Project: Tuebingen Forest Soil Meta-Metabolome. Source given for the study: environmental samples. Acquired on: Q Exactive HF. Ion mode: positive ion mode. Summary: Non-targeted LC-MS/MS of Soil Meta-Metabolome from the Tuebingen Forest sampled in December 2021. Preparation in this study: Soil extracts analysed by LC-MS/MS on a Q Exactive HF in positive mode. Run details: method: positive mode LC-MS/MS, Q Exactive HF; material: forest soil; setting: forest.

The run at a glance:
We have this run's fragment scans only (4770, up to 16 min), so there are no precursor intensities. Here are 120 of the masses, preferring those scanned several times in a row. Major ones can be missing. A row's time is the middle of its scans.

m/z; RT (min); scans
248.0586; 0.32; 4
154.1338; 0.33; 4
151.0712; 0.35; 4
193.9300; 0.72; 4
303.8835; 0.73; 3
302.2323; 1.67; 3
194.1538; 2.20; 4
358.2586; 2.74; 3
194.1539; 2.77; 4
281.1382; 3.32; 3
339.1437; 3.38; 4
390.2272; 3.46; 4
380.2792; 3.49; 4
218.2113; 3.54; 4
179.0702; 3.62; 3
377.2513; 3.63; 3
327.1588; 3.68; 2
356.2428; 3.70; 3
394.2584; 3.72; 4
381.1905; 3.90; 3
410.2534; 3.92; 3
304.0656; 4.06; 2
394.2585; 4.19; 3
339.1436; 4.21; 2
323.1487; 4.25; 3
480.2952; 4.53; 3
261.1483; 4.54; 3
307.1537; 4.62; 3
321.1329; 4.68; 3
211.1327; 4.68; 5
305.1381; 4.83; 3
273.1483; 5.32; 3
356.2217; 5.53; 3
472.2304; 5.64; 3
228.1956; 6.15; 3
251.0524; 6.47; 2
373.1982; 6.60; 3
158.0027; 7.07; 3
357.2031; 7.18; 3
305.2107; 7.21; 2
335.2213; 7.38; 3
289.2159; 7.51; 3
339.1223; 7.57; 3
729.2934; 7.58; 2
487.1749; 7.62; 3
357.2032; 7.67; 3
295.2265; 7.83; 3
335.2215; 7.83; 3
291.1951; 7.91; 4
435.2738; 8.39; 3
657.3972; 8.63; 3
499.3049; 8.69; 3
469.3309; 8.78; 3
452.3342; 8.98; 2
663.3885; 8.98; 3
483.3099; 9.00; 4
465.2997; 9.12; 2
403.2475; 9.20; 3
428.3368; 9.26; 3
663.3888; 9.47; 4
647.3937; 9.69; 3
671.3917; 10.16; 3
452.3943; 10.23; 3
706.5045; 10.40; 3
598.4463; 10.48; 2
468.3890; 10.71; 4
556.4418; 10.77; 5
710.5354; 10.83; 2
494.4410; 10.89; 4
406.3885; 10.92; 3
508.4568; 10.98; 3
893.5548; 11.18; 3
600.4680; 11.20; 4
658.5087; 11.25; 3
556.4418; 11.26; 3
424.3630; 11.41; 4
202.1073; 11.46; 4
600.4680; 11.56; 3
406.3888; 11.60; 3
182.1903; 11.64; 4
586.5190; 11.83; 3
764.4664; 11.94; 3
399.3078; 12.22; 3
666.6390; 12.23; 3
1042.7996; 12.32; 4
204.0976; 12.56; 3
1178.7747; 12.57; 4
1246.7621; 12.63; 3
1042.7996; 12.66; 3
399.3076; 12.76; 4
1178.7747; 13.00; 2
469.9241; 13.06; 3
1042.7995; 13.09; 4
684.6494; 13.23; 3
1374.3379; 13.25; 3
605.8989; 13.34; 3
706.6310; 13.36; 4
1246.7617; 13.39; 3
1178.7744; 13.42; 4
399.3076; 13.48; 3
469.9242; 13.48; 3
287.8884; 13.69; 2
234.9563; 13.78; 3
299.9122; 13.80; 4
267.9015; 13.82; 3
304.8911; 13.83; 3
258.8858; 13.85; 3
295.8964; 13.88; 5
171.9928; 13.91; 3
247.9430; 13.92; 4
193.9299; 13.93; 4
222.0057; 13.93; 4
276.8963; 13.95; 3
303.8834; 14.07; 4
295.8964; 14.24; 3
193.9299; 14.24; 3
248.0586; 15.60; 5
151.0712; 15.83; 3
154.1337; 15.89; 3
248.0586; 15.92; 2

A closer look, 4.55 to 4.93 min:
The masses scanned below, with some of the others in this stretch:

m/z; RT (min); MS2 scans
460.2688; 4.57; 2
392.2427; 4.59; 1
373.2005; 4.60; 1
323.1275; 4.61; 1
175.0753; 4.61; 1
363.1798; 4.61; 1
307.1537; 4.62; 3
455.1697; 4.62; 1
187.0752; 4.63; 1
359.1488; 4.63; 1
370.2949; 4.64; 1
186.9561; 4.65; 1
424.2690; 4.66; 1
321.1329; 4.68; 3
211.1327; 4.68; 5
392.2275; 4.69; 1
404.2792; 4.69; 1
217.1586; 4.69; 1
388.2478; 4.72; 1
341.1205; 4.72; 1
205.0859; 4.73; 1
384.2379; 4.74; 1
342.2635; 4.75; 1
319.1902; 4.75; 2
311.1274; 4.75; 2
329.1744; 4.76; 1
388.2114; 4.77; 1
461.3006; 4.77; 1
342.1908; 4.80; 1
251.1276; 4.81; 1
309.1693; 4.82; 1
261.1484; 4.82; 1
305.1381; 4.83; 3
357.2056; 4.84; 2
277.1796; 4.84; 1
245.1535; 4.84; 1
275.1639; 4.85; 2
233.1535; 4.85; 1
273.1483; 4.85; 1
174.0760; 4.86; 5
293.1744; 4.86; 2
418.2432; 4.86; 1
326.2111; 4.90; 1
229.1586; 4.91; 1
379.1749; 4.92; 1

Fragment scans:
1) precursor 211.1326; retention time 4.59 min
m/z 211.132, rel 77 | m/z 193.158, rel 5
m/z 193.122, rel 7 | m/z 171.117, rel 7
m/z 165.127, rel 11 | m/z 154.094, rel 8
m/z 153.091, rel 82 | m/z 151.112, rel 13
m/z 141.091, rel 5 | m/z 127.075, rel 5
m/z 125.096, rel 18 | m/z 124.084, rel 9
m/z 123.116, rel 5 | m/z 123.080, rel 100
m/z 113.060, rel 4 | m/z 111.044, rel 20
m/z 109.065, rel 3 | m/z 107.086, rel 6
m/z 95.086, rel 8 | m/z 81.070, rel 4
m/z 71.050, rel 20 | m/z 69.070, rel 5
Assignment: Composition C12H19O3+; not identified further.
Fragment ions:
- 211.132 precursor
- 193.122 C12H17O2+ (H2O lost)
- 165.127 C11H17O+ (CH2O2 lost)
- 153.091 C9H13O2+ (C3H6O lost)
- 151.112 C10H15O+ (C2H4O2 lost)
- 141.091 C8H13O2+ (C4H6O lost)
- 127.075 C7H11O2+ (C5H8O lost)
- 125.096 C8H13O+ (C4H6O2 lost)
- 123.116 C9H15+ (C3H4O3 lost)
- 123.080 C8H11O+ (C4H8O2 lost)
- 111.044 C6H7O2+
- 107.086 C8H11+
- 95.086 C7H11+
- 71.050 C4H7O+
- 69.070 C5H9+

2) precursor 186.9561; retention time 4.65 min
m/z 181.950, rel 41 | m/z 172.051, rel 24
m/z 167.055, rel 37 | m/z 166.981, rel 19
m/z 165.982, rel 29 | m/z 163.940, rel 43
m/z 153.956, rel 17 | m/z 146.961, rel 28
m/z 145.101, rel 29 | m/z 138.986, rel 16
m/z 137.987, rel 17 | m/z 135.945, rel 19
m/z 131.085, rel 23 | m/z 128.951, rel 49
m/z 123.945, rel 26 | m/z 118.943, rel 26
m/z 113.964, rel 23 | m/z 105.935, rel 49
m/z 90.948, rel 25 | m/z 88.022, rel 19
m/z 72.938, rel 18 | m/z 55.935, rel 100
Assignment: Likely inorganic or metal-containing ion.

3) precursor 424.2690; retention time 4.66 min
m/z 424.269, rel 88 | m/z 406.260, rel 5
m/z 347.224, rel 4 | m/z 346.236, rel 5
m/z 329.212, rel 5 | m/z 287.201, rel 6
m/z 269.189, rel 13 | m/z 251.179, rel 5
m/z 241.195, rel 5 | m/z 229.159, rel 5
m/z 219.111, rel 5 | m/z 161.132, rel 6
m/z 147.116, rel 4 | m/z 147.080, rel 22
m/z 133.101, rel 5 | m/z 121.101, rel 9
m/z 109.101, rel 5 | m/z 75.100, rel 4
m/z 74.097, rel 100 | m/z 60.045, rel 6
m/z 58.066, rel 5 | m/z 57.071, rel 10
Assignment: Composition C23H38NO6+; not identified further. Another ion of the same compound would help confirm this.
Fragment ions:
- 424.269 precursor
- 406.260 C23H36NO5+ (H2O lost)
- 287.201 C19H27O2+
- 241.195 C18H25+
- 229.159 C16H21O+
- 161.132 C12H17+
- 147.080 C10H11O+
- 109.101 C8H13+
- 74.097 C4H12N+
- 60.045 C2H6NO+
- 58.066 C3H8N+
- 57.071 C4H9+

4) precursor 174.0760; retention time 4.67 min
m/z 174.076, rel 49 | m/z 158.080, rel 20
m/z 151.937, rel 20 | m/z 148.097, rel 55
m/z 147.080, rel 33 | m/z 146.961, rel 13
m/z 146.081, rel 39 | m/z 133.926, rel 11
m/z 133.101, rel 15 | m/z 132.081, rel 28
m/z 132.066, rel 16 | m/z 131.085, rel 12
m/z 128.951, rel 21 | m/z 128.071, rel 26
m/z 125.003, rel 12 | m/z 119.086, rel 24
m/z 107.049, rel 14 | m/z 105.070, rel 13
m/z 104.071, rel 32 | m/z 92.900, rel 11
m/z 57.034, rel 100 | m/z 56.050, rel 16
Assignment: Composition C7H12NO4+; not identified further.

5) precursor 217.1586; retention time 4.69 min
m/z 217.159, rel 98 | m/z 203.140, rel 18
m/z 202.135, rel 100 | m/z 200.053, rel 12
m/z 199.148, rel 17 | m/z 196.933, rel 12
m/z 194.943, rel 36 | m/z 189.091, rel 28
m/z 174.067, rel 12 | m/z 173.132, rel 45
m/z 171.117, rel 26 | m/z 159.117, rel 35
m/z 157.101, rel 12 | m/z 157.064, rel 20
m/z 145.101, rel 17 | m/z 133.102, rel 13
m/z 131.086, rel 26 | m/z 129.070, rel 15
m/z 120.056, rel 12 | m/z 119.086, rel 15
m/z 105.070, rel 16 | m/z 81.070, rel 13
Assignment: Composition C15H21O+; not identified further.
Fragment ions:
- 217.159 precursor
- 202.135 C14H18O+•
- 199.148 C15H19+ (H2O lost)
- 157.101 C12H13+ (C3H8O lost)
- 129.070 C10H9+ (C5H12O lost)
- 119.086 C9H11+ (C6H10O lost)
- 105.070 C8H9+
- 81.070 C6H9+

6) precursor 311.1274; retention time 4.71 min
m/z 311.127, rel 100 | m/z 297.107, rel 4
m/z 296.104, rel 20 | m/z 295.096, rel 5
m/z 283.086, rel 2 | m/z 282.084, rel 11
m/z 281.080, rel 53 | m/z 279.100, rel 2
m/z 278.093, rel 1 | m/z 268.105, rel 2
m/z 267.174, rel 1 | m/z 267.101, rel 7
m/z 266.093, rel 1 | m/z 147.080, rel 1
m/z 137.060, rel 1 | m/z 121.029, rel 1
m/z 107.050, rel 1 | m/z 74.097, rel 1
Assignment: Ion C19H19O4+, likely [M+H]+ of C19H18O4; structure open.
Fragment ions:
- 311.127 precursor
- 296.104 C18H16O4+•
- 295.096 C18H15O4+ (CH4 lost)
- 281.080 C17H13O4+ (C2H6 lost)
- 267.101 C17H15O3+ (C2H4O lost)

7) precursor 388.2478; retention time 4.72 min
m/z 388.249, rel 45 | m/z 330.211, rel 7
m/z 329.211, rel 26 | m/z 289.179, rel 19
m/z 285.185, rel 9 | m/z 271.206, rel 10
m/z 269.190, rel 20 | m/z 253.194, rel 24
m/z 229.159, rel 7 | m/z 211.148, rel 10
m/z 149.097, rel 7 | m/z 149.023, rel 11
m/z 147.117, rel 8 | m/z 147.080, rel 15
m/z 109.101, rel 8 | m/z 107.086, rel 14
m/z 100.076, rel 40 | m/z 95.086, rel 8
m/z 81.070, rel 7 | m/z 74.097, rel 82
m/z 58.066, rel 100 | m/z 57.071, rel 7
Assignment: Composition C23H34NO4+; not identified further. Another ion of the same compound would help confirm this.
Fragment ions:
- 388.249 precursor
- 329.211 C21H29O3+ (C2H5NO lost)
- 289.179 C18H25O3+ (C5H9NO lost)
- 285.185 C19H25O2+
- 271.206 C19H27O+
- 269.190 C19H25O+
- 253.194 C19H25+
- 229.159 C16H21O+
- 211.148 C16H19+
- 149.023 C8H5O3+
- 147.080 C10H11O+
- 109.101 C8H13+
- 107.086 C8H11+
- 100.076 C5H10NO+
- 95.086 C7H11+
- 81.070 C6H9+
- 74.097 C4H12N+
- 58.066 C3H8N+
- 57.071 C4H9+

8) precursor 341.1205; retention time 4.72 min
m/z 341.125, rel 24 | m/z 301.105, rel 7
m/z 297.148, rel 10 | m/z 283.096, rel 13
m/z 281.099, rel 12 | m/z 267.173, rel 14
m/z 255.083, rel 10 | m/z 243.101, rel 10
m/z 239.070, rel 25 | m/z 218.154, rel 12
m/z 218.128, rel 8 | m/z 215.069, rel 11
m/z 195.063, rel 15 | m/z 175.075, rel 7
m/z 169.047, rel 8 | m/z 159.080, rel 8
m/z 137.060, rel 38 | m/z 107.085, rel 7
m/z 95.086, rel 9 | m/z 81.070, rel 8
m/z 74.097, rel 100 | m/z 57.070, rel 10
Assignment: Precursor loses C6H10O4 to 195.063. Low-mass fragments fit 159.080 C11H11O+, 107.085 C8H11+, 95.086 C7H11+, 81.070 C6H9+. No confident formula. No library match.

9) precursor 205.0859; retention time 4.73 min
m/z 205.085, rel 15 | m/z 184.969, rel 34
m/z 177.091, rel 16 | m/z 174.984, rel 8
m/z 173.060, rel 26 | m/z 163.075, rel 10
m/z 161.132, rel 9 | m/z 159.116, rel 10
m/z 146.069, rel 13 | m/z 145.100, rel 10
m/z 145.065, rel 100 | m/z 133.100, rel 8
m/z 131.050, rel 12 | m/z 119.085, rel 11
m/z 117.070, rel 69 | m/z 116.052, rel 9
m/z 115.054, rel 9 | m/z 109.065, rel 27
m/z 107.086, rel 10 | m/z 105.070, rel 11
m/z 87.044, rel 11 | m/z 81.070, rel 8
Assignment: Composition C12H13O3+; not identified further.
Fragment ions:
- 205.085 precursor
- 177.091 C11H13O2+ (CO lost)
- 173.060 C11H9O2+ (CH4O lost)
- 163.075 C10H11O2+ (C2H2O lost)
- 145.065 C10H9O+ (C2H4O2 lost)
- 131.050 C9H7O+ (C3H6O2 lost)
- 119.085 C9H11+ (C3H2O3 lost)
- 117.070 C9H9+ (C3H4O3 lost)
- 115.054 C9H7+ (C3H6O3 lost)
- 109.065 C7H9O+ (C5H4O2 lost)
- 107.086 C8H11+ (C4H2O3 lost)
- 105.070 C8H9+
- 87.044 C4H7O2+
- 81.070 C6H9+

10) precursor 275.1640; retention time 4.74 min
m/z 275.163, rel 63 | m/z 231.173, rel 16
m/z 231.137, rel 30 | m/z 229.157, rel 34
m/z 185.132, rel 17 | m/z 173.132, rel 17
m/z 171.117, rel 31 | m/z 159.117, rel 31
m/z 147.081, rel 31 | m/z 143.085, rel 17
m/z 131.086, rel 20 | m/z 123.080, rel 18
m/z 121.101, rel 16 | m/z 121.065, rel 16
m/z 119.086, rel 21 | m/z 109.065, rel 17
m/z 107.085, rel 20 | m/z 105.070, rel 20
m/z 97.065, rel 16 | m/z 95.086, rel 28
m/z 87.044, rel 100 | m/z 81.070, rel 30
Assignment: Ion C17H23O3+, likely [M+H]+ of C17H22O3; structure open.
Ranked candidates for C17H22O3 [M+H]+:
- Podocarpic acid, CC1(C(=O)O)CCCC2(C)c3cc(O)ccc3CCC12: 0.22
- CC12CCCC3(OC1=O)C2CC=C1CC(=O)CCC13C: 0.07
- CC12CCC(=O)C=C1CCC1C2=CCCC1(C)C(=O)O: 0.05
- 13-Hydroxy-8,11,13-podocarpatrien-18-oic acid, CC1(C(=O)O)CCCC2(C)c3ccc(O)cc3CCC12: 0.03
- other: 0.63
Fragment ions:
- 275.163 precursor
- 231.137 C15H19O2+ (C2H4O lost)
- 185.132 C14H17+ (C3H6O3 lost)
- 147.081 C10H11O+
- 143.085 C11H11+
- 123.080 C8H11O+
- 121.065 C8H9O+
- 119.086 C9H11+
- 109.065 C7H9O+
- 107.085 C8H11+
- 105.070 C8H9+
- 97.065 C6H9O+
- 95.086 C7H11+
- 87.044 C4H7O2+
- 81.070 C6H9+

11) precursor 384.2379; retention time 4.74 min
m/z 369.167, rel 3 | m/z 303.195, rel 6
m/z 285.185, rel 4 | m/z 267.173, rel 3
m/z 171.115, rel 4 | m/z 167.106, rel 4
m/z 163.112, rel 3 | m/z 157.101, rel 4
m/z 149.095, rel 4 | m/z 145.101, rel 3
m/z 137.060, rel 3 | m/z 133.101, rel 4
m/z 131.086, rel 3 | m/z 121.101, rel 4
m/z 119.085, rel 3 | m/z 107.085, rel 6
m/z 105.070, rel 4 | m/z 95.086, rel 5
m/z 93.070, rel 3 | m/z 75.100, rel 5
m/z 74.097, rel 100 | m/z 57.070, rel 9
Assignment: Composition C20H34NO6+; not identified further.
Fragment ions:
- 303.195 C19H27O3+
- 167.106 C10H15O2+
- 107.085 C8H11+
- 95.086 C7H11+
- 57.070 C4H9+

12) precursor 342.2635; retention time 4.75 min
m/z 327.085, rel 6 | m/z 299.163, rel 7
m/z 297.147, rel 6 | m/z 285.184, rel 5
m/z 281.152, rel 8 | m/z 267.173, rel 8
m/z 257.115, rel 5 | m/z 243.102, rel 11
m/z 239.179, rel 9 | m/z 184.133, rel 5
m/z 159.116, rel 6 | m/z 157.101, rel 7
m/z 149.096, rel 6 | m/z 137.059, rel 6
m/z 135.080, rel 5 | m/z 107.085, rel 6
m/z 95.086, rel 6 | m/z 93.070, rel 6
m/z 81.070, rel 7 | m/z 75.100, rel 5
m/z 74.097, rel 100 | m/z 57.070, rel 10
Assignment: Tentative composition C19H36NO4+.
Fragment ions:
- 239.179 C18H23+
- 184.133 C10H18NO2+
- 157.101 C12H13+
- 137.059 C8H9O2+
- 135.080 C9H11O+
- 107.085 C8H11+
- 95.086 C7H11+
- 93.070 C7H9+
- 81.070 C6H9+
- 57.070 C4H9+

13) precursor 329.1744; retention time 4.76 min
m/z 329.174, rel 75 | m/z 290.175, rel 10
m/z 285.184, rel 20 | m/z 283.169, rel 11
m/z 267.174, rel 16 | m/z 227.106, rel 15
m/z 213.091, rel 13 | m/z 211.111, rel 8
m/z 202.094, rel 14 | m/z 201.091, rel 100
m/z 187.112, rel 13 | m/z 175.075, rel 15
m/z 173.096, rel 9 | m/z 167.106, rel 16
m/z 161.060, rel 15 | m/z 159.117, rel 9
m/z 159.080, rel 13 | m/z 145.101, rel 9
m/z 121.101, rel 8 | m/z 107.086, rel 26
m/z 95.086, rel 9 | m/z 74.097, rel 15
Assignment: Composition C20H25O4+; not identified further.
Fragment ions:
- 329.174 precursor
- 283.169 C19H23O2+ (CH2O2 lost)
- 267.174 C19H23O+ (CH2O3 lost)
- 227.106 C15H15O2+
- 213.091 C14H13O2+
- 211.111 C15H15O+
- 201.091 C13H13O2+
- 187.112 C13H15O+
- 175.075 C11H11O2+
- 173.096 C12H13O+
- 167.106 C10H15O2+
- 161.060 C10H9O2+
- 159.080 C11H11O+
- 107.086 C8H11+
- 95.086 C7H11+

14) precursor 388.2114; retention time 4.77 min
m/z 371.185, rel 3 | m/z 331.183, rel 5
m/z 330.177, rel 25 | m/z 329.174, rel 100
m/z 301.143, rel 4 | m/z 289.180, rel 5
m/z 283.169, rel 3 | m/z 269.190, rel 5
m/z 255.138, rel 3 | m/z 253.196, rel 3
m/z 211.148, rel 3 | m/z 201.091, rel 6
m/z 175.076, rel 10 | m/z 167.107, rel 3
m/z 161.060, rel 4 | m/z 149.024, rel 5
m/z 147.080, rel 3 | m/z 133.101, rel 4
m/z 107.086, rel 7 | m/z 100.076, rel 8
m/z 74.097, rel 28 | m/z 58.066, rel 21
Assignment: Tentative composition C22H30NO5+.
Fragment ions:
- 329.174 C20H25O4+ (C2H5NO lost)
- 301.143 C18H21O4+ (C4H9NO lost)
- 289.180 C18H25O3+ (C4H5NO2 lost)
- 269.190 C19H25O+
- 201.091 C13H13O2+
- 175.076 C11H11O2+
- 161.060 C10H9O2+
- 149.024 C8H5O3+
- 107.086 C8H11+

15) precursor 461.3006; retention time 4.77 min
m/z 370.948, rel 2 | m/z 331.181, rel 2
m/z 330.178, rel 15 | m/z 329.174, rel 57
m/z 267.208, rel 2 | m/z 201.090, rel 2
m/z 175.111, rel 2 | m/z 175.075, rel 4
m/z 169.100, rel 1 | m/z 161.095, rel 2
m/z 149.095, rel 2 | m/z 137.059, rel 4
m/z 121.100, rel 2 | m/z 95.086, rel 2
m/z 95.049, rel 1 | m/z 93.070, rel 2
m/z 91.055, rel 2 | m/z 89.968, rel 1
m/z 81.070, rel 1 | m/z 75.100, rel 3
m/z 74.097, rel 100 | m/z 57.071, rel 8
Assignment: Tentative composition C26H41N2O5+. Another ion of the same compound would help confirm this.
Fragment ions:
- 329.174 C20H25O4+
- 74.097 C4H12N+
- 57.071 C4H9+

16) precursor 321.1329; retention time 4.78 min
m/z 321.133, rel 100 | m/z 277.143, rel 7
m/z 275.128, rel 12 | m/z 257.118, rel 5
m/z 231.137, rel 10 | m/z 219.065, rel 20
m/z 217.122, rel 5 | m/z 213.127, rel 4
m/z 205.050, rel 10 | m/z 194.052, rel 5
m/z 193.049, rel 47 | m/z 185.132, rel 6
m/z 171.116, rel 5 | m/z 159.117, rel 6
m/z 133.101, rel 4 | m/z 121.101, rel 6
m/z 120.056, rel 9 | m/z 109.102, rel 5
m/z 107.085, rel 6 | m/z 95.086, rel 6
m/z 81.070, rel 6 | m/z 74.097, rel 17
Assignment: Ion C17H21O6+, likely [M+H]+ of C17H20O6; structure open.
Ranked candidates for C17H20O6 [M+H]+:
- COc1cc2c(c3c1CC(C)C(C)(CCC(=O)O)O3)COC2=O: 0.04
- mycophenolic acid, COc1c(C)c2c(c(O)c1CC=C(C)CCC(=O)O)C(=O)OC2: 0.03
- COC(=O)CCC(C)=CCc1c(O)c(C)c2c(c1O)C(=O)OC2: 0.03
- other: 0.90
Fragment ions:
- 321.133 precursor
- 277.143 C16H21O4+ (CO2 lost)
- 275.128 C16H19O4+ (CH2O2 lost)
- 219.065 C12H11O4+
- 217.122 C14H17O2+
- 213.127 C15H17O+
- 205.050 C11H9O4+
- 193.049 C10H9O4+
- 185.132 C14H17+
- 109.102 C8H13+
- 107.085 C8H11+
- 95.086 C7H11+
- 81.070 C6H9+

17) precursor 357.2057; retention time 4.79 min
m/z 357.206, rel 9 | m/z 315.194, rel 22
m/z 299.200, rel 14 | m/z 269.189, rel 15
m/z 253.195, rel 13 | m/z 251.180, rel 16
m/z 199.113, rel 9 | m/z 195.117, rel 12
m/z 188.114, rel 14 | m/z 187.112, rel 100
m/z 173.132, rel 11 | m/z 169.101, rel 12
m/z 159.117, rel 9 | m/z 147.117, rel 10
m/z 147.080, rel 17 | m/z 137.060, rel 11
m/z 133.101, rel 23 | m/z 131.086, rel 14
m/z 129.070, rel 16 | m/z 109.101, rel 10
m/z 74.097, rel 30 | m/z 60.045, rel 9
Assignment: Composition C22H29O4+; not identified further.
Fragment ions:
- 357.206 precursor
- 299.200 C20H27O2+ (C2H2O2 lost)
- 253.195 C19H25+
- 251.180 C19H23+
- 199.113 C14H15O+
- 195.117 C15H15+
- 187.112 C13H15O+
- 169.101 C13H13+
- 147.080 C10H11O+
- 137.060 C8H9O2+
- 129.070 C10H9+
- 109.101 C8H13+

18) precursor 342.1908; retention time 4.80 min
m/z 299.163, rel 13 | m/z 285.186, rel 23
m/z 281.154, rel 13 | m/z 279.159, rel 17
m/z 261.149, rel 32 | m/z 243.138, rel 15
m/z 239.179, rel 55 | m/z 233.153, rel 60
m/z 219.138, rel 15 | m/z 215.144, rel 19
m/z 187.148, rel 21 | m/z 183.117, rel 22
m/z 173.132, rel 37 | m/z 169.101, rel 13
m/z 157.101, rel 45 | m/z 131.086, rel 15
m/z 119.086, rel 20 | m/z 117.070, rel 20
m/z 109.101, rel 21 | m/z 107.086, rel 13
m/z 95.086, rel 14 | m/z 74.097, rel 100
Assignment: Composition C17H28NO6+; not identified further.
Fragment ions:
- 279.159 C16H23O4+ (CH5NO2 lost)
- 261.149 C16H21O3+
- 243.138 C16H19O2+
- 233.153 C15H21O2+
- 219.138 C14H19O2+
- 215.144 C15H19O+
- 187.148 C14H19+
- 183.117 C14H15+
- 169.101 C13H13+
- 157.101 C12H13+
- 119.086 C9H11+
- 117.070 C9H9+
- 109.101 C8H13+
- 107.086 C8H11+
- 95.086 C7H11+

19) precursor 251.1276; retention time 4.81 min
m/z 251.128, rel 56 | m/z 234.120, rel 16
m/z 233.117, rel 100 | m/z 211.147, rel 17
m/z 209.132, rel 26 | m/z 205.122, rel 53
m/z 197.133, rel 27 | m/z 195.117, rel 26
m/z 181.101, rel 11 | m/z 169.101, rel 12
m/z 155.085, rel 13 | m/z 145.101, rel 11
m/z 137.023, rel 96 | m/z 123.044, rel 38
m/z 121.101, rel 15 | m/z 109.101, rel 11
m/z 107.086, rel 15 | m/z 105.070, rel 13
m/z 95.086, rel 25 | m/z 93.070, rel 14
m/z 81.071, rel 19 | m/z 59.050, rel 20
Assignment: Ion C14H19O4+, likely [M+H]+ of C14H18O4; structure open.
Fragment ions:
- 251.128 precursor
- 233.117 C14H17O3+ (H2O lost)
- 205.122 C13H17O2+ (CH2O2 lost)
- 169.101 C13H13+
- 155.085 C12H11+
- 137.023 C7H5O3+
- 123.044 C7H7O2+
- 109.101 C8H13+
- 107.086 C8H11+
- 105.070 C8H9+
- 95.086 C7H11+
- 93.070 C7H9+
- 81.071 C6H9+
- 59.050 C3H7O+

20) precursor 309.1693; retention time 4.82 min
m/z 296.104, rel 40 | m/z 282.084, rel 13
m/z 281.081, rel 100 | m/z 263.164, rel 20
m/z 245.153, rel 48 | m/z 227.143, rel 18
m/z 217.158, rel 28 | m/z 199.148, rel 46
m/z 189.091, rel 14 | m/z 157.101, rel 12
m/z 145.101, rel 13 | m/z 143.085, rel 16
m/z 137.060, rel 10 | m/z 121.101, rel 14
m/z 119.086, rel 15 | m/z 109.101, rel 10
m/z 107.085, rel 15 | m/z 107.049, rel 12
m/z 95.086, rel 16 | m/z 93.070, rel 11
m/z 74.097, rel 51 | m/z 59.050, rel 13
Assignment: Ion C17H25O5+, likely [M+H]+ of C17H24O5; structure open.
Ranked candidates for C17H24O5 [M+H]+:
- CC1(C(=O)O)CCCC2(C)C1CC(O)C1=CC(=O)CCC12O: 0.43
- other: 0.57
Fragment ions:
- 263.164 C16H23O3+ (CH2O2 lost)
- 245.153 C16H21O2+ (CH2O2 + H2O lost)
- 227.143 C16H19O+
- 217.158 C15H21O+ (C2H4O4 lost)
- 199.148 C15H19+
- 189.091 C12H13O2+
- 157.101 C12H13+
- 143.085 C11H11+
- 137.060 C8H9O2+
- 119.086 C9H11+
- 109.101 C8H13+
- 107.085 C8H11+
- 107.049 C7H7O+
- 95.086 C7H11+
- 93.070 C7H9+
- 59.050 C3H7O+

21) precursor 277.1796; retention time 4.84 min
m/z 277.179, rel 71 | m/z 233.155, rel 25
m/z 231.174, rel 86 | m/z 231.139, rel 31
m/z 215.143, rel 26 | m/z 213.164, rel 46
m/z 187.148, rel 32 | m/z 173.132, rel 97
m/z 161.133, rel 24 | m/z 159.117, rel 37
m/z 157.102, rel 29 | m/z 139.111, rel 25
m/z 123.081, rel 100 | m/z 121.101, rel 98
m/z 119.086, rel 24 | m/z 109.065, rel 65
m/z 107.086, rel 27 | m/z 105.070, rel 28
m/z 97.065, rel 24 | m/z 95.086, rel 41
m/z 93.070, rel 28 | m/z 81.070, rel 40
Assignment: Composition C17H25O3+; not identified further.
Fragment ions:
- 277.179 precursor
- 231.174 C16H23O+ (CH2O2 lost)
- 231.139 C15H19O2+ (C2H6O lost)
- 215.143 C15H19O+ (C2H6O2 lost)
- 213.164 C16H21+ (CH2O2 + H2O lost)
- 187.148 C14H19+ (C3H6O3 lost)
- 161.133 C12H17+
- 157.102 C12H13+
- 139.111 C9H15O+
- 123.081 C8H11O+
- 119.086 C9H11+
- 109.065 C7H9O+
- 107.086 C8H11+
- 105.070 C8H9+
- 97.065 C6H9O+
- 95.086 C7H11+
- 93.070 C7H9+
- 81.070 C6H9+

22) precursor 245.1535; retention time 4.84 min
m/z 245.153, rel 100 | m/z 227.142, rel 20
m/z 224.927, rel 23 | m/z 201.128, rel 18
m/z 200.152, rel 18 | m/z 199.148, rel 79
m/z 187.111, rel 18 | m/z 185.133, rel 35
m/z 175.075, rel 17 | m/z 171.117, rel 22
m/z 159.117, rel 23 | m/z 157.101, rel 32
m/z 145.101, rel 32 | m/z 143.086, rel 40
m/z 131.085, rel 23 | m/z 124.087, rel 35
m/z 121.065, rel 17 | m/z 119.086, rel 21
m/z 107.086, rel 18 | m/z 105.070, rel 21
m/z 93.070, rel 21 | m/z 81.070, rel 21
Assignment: Composition C16H21O2+; not identified further.
Fragment ions:
- 245.153 precursor
- 227.142 C16H19O+ (H2O lost)
- 201.128 C14H17O+ (C2H4O lost)
- 199.148 C15H19+ (CH2O2 lost)
- 187.111 C13H15O+ (C3H6O lost)
- 185.133 C14H17+ (C2H4O2 lost)
- 175.075 C11H11O2+ (C5H10 lost)
- 157.101 C12H13+ (C4H8O2 lost)
- 143.086 C11H11+
- 121.065 C8H9O+
- 119.086 C9H11+
- 107.086 C8H11+
- 105.070 C8H9+
- 93.070 C7H9+
- 81.070 C6H9+

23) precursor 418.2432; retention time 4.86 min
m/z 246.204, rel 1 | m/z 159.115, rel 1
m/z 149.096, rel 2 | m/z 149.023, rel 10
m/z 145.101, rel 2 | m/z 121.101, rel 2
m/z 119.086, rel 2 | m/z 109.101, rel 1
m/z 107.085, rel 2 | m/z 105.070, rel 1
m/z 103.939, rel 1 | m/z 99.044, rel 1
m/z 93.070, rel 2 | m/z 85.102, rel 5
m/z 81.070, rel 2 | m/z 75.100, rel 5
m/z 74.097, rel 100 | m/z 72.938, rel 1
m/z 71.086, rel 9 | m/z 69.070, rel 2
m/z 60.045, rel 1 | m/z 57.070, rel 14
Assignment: Tentative composition C20H36NO8+. Another ion of the same compound would help confirm this.
Fragment ions:
- 149.023 C8H5O3+
- 85.102 C6H13+
- 74.097 C4H12N+
- 71.086 C5H11+
- 57.070 C4H9+

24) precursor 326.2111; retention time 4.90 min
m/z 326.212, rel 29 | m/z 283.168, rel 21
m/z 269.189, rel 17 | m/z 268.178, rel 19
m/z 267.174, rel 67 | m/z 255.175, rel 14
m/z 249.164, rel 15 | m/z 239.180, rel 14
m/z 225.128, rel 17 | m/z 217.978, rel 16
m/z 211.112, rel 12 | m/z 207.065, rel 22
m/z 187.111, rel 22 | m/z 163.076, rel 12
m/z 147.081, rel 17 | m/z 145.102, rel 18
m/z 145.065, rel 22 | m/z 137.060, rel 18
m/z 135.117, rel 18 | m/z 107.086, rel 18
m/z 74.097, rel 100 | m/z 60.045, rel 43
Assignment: Tentative composition C21H28NO2+.
Fragment ions:
- 326.212 precursor
- 269.189 C19H25O+ (C2H3NO lost)
- 267.174 C19H23O+ (C2H5NO lost)
- 255.175 C18H23O+ (C3H5NO lost)
- 249.164 C19H21+ (C2H7NO2 lost)
- 239.180 C18H23+ (C3H5NO2 lost)
- 225.128 C16H17O+
- 211.112 C15H15O+
- 187.111 C13H15O+
- 163.076 C10H11O2+
- 147.081 C10H11O+
- 145.065 C10H9O+
- 137.060 C8H9O2+
- 107.086 C8H11+
- 74.097 C4H12N+
- 60.045 C2H6NO+

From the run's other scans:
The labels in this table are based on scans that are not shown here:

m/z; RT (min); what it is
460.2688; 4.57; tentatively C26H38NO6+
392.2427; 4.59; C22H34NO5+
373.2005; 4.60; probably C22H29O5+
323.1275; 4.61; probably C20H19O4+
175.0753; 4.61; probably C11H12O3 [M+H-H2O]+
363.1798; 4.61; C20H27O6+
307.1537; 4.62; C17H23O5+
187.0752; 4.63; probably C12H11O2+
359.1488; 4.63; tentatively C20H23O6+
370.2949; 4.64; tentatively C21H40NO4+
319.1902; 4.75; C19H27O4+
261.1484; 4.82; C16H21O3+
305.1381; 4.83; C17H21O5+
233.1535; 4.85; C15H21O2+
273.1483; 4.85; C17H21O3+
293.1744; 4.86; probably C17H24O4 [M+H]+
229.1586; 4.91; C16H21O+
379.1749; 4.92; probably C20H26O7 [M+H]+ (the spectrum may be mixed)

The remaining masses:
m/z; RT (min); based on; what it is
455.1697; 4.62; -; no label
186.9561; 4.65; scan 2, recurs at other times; probably an inorganic or metal-containing ion (perhaps background, or a peak's tail)
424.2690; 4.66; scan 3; probably C23H38NO6+
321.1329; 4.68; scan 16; probably C17H20O6 [M+H]+
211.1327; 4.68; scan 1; C12H19O3+
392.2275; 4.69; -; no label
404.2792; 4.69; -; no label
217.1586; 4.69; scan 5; C15H21O+
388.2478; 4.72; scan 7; probably C23H34NO4+
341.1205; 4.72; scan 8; no label
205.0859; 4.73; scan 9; C12H13O3+
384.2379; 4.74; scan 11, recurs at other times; C20H34NO6+ (perhaps background, or a peak's tail)
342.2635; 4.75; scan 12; tentatively C19H36NO4+
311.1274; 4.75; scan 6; probably C19H18O4 [M+H]+
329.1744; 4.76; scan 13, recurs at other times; C20H25O4+ (perhaps background, or a peak's tail)
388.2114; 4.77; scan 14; tentatively C22H30NO5+
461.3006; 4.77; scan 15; tentatively C26H41N2O5+
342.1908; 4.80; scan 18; C17H28NO6+
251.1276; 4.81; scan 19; probably C14H18O4 [M+H]+
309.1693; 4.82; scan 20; probably C17H24O5 [M+H]+
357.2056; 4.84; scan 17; C22H29O4+
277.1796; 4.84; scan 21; C17H25O3+
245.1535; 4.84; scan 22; C16H21O2+
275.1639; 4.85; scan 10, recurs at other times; probably C17H22O3 [M+H]+ (perhaps background, or a peak's tail)
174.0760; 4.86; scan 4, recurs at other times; probably C7H12NO4+ (perhaps background, or a peak's tail)
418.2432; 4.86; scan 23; tentatively C20H36NO8+
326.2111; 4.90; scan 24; tentatively C21H28NO2+